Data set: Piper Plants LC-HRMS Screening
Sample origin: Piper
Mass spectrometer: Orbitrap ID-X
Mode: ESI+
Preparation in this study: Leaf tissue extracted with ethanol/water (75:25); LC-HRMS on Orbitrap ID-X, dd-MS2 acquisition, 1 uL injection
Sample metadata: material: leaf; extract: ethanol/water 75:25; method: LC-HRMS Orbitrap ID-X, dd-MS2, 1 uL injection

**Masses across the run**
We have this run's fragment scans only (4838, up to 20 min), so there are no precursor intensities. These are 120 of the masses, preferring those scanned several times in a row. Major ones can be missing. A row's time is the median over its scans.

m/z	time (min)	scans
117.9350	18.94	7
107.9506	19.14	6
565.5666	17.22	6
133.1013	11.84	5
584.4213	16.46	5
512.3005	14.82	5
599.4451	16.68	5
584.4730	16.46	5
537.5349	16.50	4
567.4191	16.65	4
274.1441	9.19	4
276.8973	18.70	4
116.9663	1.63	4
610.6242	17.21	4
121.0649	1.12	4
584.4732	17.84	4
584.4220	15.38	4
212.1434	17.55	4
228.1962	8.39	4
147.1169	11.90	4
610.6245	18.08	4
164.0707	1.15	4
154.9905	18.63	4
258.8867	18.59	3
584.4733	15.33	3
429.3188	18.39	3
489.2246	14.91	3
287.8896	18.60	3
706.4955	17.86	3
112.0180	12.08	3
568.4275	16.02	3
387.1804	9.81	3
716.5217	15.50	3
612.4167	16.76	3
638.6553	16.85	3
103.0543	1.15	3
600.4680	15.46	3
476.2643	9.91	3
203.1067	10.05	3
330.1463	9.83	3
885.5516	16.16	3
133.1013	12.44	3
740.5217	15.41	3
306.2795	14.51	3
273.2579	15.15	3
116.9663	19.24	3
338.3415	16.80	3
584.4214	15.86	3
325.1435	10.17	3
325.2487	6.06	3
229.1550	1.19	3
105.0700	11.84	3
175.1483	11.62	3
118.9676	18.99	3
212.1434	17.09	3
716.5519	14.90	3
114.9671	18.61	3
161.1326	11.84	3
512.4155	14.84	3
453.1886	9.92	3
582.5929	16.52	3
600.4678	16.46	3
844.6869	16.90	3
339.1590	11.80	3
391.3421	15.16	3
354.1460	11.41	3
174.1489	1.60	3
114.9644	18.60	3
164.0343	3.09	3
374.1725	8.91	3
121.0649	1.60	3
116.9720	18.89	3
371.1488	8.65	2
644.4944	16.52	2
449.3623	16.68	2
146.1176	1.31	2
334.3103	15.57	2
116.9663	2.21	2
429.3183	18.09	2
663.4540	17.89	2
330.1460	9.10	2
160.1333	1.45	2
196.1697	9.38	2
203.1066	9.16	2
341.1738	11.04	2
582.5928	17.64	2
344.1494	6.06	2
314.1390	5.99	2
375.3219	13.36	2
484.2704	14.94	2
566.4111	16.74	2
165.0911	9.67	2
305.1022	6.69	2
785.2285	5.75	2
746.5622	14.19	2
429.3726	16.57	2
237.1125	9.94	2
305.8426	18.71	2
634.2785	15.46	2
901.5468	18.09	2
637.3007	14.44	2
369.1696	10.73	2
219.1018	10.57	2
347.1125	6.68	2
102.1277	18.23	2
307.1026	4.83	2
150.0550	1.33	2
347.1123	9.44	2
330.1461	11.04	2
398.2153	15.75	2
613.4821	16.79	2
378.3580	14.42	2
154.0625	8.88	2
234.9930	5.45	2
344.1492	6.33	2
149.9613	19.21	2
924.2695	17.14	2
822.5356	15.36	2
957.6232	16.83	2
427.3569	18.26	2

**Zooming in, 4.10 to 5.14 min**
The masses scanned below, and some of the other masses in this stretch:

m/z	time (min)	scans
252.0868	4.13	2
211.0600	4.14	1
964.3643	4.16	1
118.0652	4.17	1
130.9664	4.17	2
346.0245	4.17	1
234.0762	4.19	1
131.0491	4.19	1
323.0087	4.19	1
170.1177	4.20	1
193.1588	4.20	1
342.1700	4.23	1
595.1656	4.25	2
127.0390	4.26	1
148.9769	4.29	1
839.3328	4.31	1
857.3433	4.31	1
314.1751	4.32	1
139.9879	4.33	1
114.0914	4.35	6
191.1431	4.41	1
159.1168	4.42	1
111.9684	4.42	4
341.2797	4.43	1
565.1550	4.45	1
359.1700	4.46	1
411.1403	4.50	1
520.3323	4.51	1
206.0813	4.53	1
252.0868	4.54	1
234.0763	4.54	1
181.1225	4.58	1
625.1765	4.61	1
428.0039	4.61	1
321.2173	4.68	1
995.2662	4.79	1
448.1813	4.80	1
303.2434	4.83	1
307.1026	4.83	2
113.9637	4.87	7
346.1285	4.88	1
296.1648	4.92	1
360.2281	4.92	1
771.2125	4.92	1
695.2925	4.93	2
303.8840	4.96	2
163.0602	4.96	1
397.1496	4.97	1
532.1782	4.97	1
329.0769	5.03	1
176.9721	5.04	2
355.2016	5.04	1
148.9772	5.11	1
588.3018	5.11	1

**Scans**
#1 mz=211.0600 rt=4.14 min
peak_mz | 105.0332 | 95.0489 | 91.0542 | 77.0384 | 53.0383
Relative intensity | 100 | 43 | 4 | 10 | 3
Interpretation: The ion is C10H11O5+. Estimated probability 0.99.
Peak formulas, by exact mass:
77.0384 = C6H5+
95.0489 = C6H7O+
105.0332 = C7H5O+

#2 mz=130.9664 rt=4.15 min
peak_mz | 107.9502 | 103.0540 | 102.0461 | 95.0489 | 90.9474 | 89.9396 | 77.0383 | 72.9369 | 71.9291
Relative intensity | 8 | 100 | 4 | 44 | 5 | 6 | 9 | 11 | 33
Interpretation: Likely inorganic or metal-containing ion. A better scan would help confirm this. Estimated probability 0.78.

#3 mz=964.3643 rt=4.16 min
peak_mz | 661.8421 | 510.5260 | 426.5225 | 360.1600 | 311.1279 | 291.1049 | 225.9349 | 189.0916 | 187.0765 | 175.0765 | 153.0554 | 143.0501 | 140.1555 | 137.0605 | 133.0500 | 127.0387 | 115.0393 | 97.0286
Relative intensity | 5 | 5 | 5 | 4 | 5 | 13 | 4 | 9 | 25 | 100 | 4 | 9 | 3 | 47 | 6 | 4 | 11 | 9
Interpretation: By mass alone: 115.0393 C5H7O3+, 97.0286 C5H5O2+.

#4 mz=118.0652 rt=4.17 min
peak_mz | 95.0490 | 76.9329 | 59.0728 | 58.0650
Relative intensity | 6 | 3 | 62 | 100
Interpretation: The ion is C8H8N+.

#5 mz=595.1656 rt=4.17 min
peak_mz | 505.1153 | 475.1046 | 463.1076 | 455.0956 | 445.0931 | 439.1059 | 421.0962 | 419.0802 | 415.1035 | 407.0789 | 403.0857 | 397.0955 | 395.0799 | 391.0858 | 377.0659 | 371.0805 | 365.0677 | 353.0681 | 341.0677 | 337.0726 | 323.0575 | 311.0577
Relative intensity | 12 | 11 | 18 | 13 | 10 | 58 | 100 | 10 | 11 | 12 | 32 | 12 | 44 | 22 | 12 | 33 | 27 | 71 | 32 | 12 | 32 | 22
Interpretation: The ion is C27H31O15+. Estimated probability 1.00.
Peak formulas, by exact mass:
371.0805 = C12H19O13+
391.0858 = C15H19O12+
395.0799 = C14H19O13+
397.0955 = C14H21O13+
403.0857 = C16H19O12+
419.0802 = C16H19O13+
421.0962 = C16H21O13+
439.1059 = C16H23O14+
463.1076 = C18H23O14+

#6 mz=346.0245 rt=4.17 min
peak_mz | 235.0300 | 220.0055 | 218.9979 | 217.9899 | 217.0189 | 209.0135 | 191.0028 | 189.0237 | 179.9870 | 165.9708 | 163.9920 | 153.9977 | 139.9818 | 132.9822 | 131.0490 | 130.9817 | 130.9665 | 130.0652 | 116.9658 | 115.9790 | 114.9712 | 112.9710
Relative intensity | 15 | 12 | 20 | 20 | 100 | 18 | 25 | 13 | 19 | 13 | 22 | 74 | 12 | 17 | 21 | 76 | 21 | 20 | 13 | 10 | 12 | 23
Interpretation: By mass alone: 130.0652 C9H8N+. Possible markers: 130.0652 (indole methylene).

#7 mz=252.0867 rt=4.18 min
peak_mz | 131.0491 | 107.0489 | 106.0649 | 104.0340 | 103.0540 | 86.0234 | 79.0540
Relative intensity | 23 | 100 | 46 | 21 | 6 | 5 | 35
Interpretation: Ion C12H14NO5+, likely [M+H]+ of C12H13NO5; structure open. Estimated probability 1.00. Class: Phenylpropanoic acids.
Peak formulas, by exact mass:
79.0540 = C6H7+
86.0234 = C3H4NO2+
103.0540 = C8H7+
104.0340 = C3H6NO3+
106.0649 = C7H8N+
107.0489 = C7H7O+
131.0491 = C9H7O+
Candidates for C12H13NO5 [M+H]+, with the chance of each:
O=C(O)CC(=O)NC(CC(=O)O)c1ccccc1 (in silico) 0.22
none of these 0.78

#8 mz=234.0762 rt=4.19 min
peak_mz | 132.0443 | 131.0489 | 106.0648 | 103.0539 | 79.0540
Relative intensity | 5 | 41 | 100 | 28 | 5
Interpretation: Ion C12H12NO4+, likely [M+H]+ of C12H11NO4; structure open. Estimated probability 0.86.
Peak formulas, by exact mass:
79.0540 = C6H7+
103.0539 = C8H7+
106.0648 = C7H8N+
131.0489 = C9H7O+
132.0443 = C8H6NO+

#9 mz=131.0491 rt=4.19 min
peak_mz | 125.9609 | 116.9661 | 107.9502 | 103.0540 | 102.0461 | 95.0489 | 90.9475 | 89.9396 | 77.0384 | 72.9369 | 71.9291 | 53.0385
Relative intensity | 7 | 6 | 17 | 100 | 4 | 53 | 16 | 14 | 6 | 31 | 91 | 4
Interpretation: The ion is C9H7O+. Some main peaks are unassigned, so the spectrum may be mixed.

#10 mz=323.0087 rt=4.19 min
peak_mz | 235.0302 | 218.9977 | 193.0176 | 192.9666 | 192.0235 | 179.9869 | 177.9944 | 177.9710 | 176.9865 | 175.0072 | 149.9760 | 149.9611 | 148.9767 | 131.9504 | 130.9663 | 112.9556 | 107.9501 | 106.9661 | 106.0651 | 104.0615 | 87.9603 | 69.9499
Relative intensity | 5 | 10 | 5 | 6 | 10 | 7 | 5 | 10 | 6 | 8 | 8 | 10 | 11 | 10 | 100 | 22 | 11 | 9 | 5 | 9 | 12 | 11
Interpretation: Likely inorganic or metal-containing ion. Estimated probability 0.80.

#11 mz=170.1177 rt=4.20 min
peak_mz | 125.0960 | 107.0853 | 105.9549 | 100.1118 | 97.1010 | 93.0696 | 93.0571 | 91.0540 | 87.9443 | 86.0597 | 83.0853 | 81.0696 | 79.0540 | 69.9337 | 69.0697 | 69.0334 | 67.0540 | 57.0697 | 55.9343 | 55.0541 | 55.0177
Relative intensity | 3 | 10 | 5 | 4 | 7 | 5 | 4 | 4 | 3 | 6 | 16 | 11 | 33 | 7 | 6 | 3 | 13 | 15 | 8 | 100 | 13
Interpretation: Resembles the [M+H-H2O]+ spectrum of Azelaic acid (O=C(O)CCCCCCCC(=O)O, m/z 171.1016); the precursor differs by +HN -O. That gives C9H16NO2+. Likely change: O replaced by NH (such as acid to amide). Treat the relationship as a lead only.
Peak formulas, by exact mass:
55.0177 = C3H3O+
55.0541 = C4H7+
67.0540 = C5H7+
69.0334 = C4H5O+
69.0697 = C5H9+
79.0540 = C6H7+
81.0696 = C6H9+
83.0853 = C6H11+
86.0597 = C4H8NO+
91.0540 = C7H7+
93.0696 = C7H9+
97.1010 = C7H13+
100.1118 = C6H14N+
107.0853 = C8H11+
125.0960 = C8H13O+

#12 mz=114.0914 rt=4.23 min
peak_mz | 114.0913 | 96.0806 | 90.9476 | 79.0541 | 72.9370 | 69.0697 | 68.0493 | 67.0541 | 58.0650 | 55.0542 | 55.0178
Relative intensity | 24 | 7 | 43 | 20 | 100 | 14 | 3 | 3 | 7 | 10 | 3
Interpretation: The ion is C6H12NO+. Some main peaks are unassigned, so the spectrum may be mixed.

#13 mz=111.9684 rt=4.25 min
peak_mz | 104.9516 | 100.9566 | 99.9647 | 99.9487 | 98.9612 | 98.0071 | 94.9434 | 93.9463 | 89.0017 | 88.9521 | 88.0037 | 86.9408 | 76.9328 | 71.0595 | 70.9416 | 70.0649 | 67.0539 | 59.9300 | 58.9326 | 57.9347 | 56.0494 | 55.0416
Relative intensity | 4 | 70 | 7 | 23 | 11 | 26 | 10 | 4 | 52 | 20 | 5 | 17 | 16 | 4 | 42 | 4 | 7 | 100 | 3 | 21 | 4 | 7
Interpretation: Likely inorganic or metal-containing ion. Estimated probability 0.80.

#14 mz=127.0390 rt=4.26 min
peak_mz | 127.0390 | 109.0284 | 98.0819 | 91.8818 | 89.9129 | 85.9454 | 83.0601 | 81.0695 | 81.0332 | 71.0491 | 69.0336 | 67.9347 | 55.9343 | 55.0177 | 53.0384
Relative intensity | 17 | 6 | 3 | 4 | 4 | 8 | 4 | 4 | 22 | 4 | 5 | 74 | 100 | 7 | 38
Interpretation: The ion is C6H7O3+. Some main peaks are unassigned, so the spectrum may be mixed.

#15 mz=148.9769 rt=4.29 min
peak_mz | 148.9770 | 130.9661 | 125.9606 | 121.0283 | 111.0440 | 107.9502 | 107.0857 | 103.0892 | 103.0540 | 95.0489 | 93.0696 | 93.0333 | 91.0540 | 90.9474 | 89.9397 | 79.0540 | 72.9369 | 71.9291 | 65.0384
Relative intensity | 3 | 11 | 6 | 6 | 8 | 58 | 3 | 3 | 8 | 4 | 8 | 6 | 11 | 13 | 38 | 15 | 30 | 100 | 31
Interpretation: Likely inorganic or metal-containing ion. Estimated probability 0.80.

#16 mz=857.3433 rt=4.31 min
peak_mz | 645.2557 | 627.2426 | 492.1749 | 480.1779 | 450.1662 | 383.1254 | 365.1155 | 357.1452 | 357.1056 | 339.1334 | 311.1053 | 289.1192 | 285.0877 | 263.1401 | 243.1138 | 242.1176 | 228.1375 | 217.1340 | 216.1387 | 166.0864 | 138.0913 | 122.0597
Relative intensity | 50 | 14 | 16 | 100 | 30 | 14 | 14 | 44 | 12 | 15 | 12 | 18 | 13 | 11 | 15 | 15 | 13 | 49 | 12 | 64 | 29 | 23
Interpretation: By mass alone: 166.0864 C9H12NO2+, 138.0913 C8H12NO+, 122.0597 C7H8NO+.

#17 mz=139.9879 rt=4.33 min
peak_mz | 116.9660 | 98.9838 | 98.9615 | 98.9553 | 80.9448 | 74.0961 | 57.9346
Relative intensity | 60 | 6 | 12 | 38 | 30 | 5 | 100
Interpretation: Likely inorganic or metal-containing ion. Estimated probability 0.80.

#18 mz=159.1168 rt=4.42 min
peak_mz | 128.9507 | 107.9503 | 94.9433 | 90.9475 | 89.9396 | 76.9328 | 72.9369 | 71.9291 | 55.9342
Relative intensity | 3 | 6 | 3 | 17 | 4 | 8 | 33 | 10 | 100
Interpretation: Likely inorganic or metal-containing ion. Estimated probability 0.80.

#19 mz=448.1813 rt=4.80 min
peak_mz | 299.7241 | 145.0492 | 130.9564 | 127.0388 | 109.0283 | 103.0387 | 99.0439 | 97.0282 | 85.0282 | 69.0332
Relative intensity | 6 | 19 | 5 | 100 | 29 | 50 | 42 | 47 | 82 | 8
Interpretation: Ion C19H30NO11+, likely [M+NH4]+ of C19H26O11; structure open. Estimated probability 0.97. Class: Saccharolipids.
Peak formulas, by exact mass:
69.0332 = C4H5O+
85.0282 = C4H5O2+
97.0282 = C5H5O2+
99.0439 = C5H7O2+
103.0387 = C4H7O3+
109.0283 = C6H5O2+
127.0388 = C6H7O3+
145.0492 = C6H9O4+
Candidates for C19H26O11 [M+NH4]+, with the chance of each:
COc1ccc(OC2OC(COC(=O)CC(C)(O)CC(=O)O)C(O)C(O)C2O)cc1 (in silico) 0.11
none of these 0.89

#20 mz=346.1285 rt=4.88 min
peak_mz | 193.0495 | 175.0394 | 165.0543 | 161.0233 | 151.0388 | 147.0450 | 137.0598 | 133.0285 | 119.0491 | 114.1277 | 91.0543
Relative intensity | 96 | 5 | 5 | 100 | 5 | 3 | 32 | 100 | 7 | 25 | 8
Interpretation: The ion is C18H20NO6+. Estimated probability 0.99. Class: Phenols.
Peak formulas, by exact mass:
91.0543 = C7H7+
119.0491 = C8H7O+
133.0285 = C8H5O2+
137.0598 = C8H9O2+
151.0388 = C8H7O3+
161.0233 = C9H5O3+
165.0543 = C9H9O3+
175.0394 = C10H7O3+
193.0495 = C10H9O4+

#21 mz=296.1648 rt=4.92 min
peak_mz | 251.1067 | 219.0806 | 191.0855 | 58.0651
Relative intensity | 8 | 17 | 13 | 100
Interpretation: Ion C19H22NO2+, likely [M]+ of C19H22NO2; structure open. Estimated probability 0.98. Class: Aporphines.
Peak formulas, by exact mass:
58.0651 = C3H8N+
191.0855 = C15H11+
219.0806 = C16H11O+
251.1067 = C17H15O2+
Candidates for C19H22NO2 [M]+, with the chance of each:
COc1ccc2c(c1O)-c1cccc3c1C(C2)[N+](C)(C)CC3 0.14
COc1cc2c3c(c1O)-c1ccccc1CC3[N+](C)(C)CC2 (in silico) 0.12
Annonamine, COc1c(O)cc2c3c1-c1ccccc1CC3[N+](C)(C)CC2 0.08
none of these 0.66

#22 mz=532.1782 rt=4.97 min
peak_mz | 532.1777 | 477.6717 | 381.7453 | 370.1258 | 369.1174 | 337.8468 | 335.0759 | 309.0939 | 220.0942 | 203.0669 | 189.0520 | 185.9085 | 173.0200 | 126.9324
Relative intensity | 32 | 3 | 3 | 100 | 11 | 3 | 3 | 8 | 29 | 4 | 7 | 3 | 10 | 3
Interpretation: Losses from the precursor: C6H10O5 to 370.1258. Tentative formulas, best first: C24H31NNaO11+, score 0.36.

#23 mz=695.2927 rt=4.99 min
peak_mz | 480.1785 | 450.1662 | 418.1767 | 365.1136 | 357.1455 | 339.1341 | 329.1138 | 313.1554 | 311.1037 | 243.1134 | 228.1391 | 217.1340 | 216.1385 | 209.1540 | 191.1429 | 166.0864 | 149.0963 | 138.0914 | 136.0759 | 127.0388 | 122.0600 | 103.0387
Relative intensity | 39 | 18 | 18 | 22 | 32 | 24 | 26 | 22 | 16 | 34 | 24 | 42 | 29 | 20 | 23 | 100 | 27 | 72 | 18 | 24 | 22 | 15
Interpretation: Ion C35H43N4O11+, likely [M+H]+ of C35H42N4O11; structure open. Estimated probability 0.87. Class: Tetrapyrroles and derivatives.
Peak formulas, by exact mass:
103.0387 = C4H7O3+
122.0600 = C7H8NO+
127.0388 = C6H7O3+
136.0759 = C8H10NO+
138.0914 = C8H12NO+
149.0963 = C10H13O+
166.0864 = C9H12NO2+
191.1429 = C13H19O+
209.1540 = C13H21O2+
216.1385 = C14H18NO+
217.1340 = C13H17N2O+
311.1037 = C20H13N3O+•
329.1138 = C17H17N2O5+
339.1341 = C19H19N2O4+
357.1455 = C22H19N3O2+•
365.1136 = C20H17N2O5+
450.1662 = C24H24N3O6+
480.1785 = C27H28O8+•
Candidates for C35H42N4O11 [M+H]+, with the chance of each:
COC(=O)C1C(=O)c2c([nH]c(Cc3[nH]c(C=O)c(C)c3CCO)c2C)C1c1[nH]c(CC2NC(=O)C(C(O)CO)=C2CO)c(C)c1CCC(=O)O (in silico) 0.11
none of these 0.89

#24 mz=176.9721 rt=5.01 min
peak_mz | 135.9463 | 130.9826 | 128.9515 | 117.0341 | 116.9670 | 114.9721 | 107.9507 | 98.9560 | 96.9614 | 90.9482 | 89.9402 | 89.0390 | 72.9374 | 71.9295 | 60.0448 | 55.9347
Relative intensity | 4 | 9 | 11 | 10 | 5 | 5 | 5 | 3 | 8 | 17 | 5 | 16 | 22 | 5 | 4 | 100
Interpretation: Likely inorganic or metal-containing ion. Estimated probability 0.80.

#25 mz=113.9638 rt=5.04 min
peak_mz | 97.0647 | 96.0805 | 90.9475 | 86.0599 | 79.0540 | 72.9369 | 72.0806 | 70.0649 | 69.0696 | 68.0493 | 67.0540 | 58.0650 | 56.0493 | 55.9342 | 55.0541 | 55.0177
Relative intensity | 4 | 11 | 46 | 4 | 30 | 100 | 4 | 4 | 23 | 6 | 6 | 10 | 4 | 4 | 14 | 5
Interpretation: Probably not a sample metabolite as such: iron adduct ion, FeC2H4NO+. Estimated probability 0.97.

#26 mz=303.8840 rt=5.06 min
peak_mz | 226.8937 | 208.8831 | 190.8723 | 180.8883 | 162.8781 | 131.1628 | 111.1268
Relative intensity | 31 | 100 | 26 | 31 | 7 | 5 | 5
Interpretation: Likely inorganic or metal-containing ion. Estimated probability 0.80.

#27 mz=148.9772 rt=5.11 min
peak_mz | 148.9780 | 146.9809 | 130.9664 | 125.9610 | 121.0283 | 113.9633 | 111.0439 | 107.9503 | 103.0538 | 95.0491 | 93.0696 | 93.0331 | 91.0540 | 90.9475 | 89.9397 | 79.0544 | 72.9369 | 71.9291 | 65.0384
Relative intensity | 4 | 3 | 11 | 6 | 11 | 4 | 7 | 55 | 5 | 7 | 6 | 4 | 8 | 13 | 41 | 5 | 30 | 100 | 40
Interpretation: Likely inorganic or metal-containing ion. Estimated probability 0.80.

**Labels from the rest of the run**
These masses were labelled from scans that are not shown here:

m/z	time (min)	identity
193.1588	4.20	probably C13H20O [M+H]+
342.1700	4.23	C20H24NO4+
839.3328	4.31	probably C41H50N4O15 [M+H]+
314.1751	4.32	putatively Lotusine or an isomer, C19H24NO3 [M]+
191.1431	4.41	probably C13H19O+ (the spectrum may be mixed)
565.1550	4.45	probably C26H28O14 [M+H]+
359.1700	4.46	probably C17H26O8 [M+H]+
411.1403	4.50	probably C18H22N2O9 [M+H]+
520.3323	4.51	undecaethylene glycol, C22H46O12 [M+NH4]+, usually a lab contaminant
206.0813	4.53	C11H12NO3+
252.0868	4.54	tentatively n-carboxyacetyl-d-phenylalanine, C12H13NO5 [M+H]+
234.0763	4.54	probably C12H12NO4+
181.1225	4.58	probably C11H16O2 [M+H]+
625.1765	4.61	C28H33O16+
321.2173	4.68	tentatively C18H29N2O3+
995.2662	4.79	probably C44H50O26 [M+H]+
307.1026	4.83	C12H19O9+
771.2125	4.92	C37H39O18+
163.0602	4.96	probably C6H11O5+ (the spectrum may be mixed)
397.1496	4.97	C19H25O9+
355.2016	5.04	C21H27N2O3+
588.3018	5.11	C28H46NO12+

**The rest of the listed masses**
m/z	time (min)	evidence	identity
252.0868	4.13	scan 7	probably C12H13NO5 [M+H]+
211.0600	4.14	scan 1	C10H11O5+
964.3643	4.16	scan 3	unlabelled
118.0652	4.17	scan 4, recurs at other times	probably C8H8N+ (perhaps background, or a peak's tail)
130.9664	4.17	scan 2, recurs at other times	probably an inorganic or metal-containing ion (perhaps background, or a peak's tail)
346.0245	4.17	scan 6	unlabelled
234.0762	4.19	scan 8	probably C12H11NO4 [M+H]+
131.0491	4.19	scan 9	probably C9H7O+ (the spectrum may be mixed)
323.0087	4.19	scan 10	probably an inorganic or metal-containing ion
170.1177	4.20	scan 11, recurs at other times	C9H16NO2+ (perhaps background, or a peak's tail)
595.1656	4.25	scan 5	C27H31O15+
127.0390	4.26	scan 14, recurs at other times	probably C6H7O3+ (the spectrum may be mixed) (perhaps background, or a peak's tail)
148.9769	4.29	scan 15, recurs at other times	probably an inorganic or metal-containing ion (perhaps background, or a peak's tail)
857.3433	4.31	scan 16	unlabelled
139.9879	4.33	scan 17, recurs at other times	probably an inorganic or metal-containing ion (perhaps background, or a peak's tail)
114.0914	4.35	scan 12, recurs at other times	probably C6H12NO+ (the spectrum may be mixed) (perhaps background, or a peak's tail)
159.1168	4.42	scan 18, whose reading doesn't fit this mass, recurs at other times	unlabelled (perhaps background, or a peak's tail)
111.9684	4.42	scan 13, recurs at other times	probably an inorganic or metal-containing ion (perhaps background, or a peak's tail)
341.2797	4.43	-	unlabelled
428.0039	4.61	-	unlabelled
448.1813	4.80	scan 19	probably C19H26O11 [M+NH4]+
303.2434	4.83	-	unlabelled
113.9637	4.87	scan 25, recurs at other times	probably an iron adduct ion (perhaps background, or a peak's tail)
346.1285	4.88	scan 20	C18H20NO6+
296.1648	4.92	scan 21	probably C19H22NO2 [M]+
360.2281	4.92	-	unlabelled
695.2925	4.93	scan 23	probably C35H42N4O11 [M+H]+
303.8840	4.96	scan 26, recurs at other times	probably an inorganic or metal-containing ion (perhaps background, or a peak's tail)
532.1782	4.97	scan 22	unlabelled
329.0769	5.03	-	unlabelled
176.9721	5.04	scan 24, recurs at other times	probably an inorganic or metal-containing ion (perhaps background, or a peak's tail)
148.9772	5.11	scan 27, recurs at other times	probably an inorganic or metal-containing ion (perhaps background, or a peak's tail)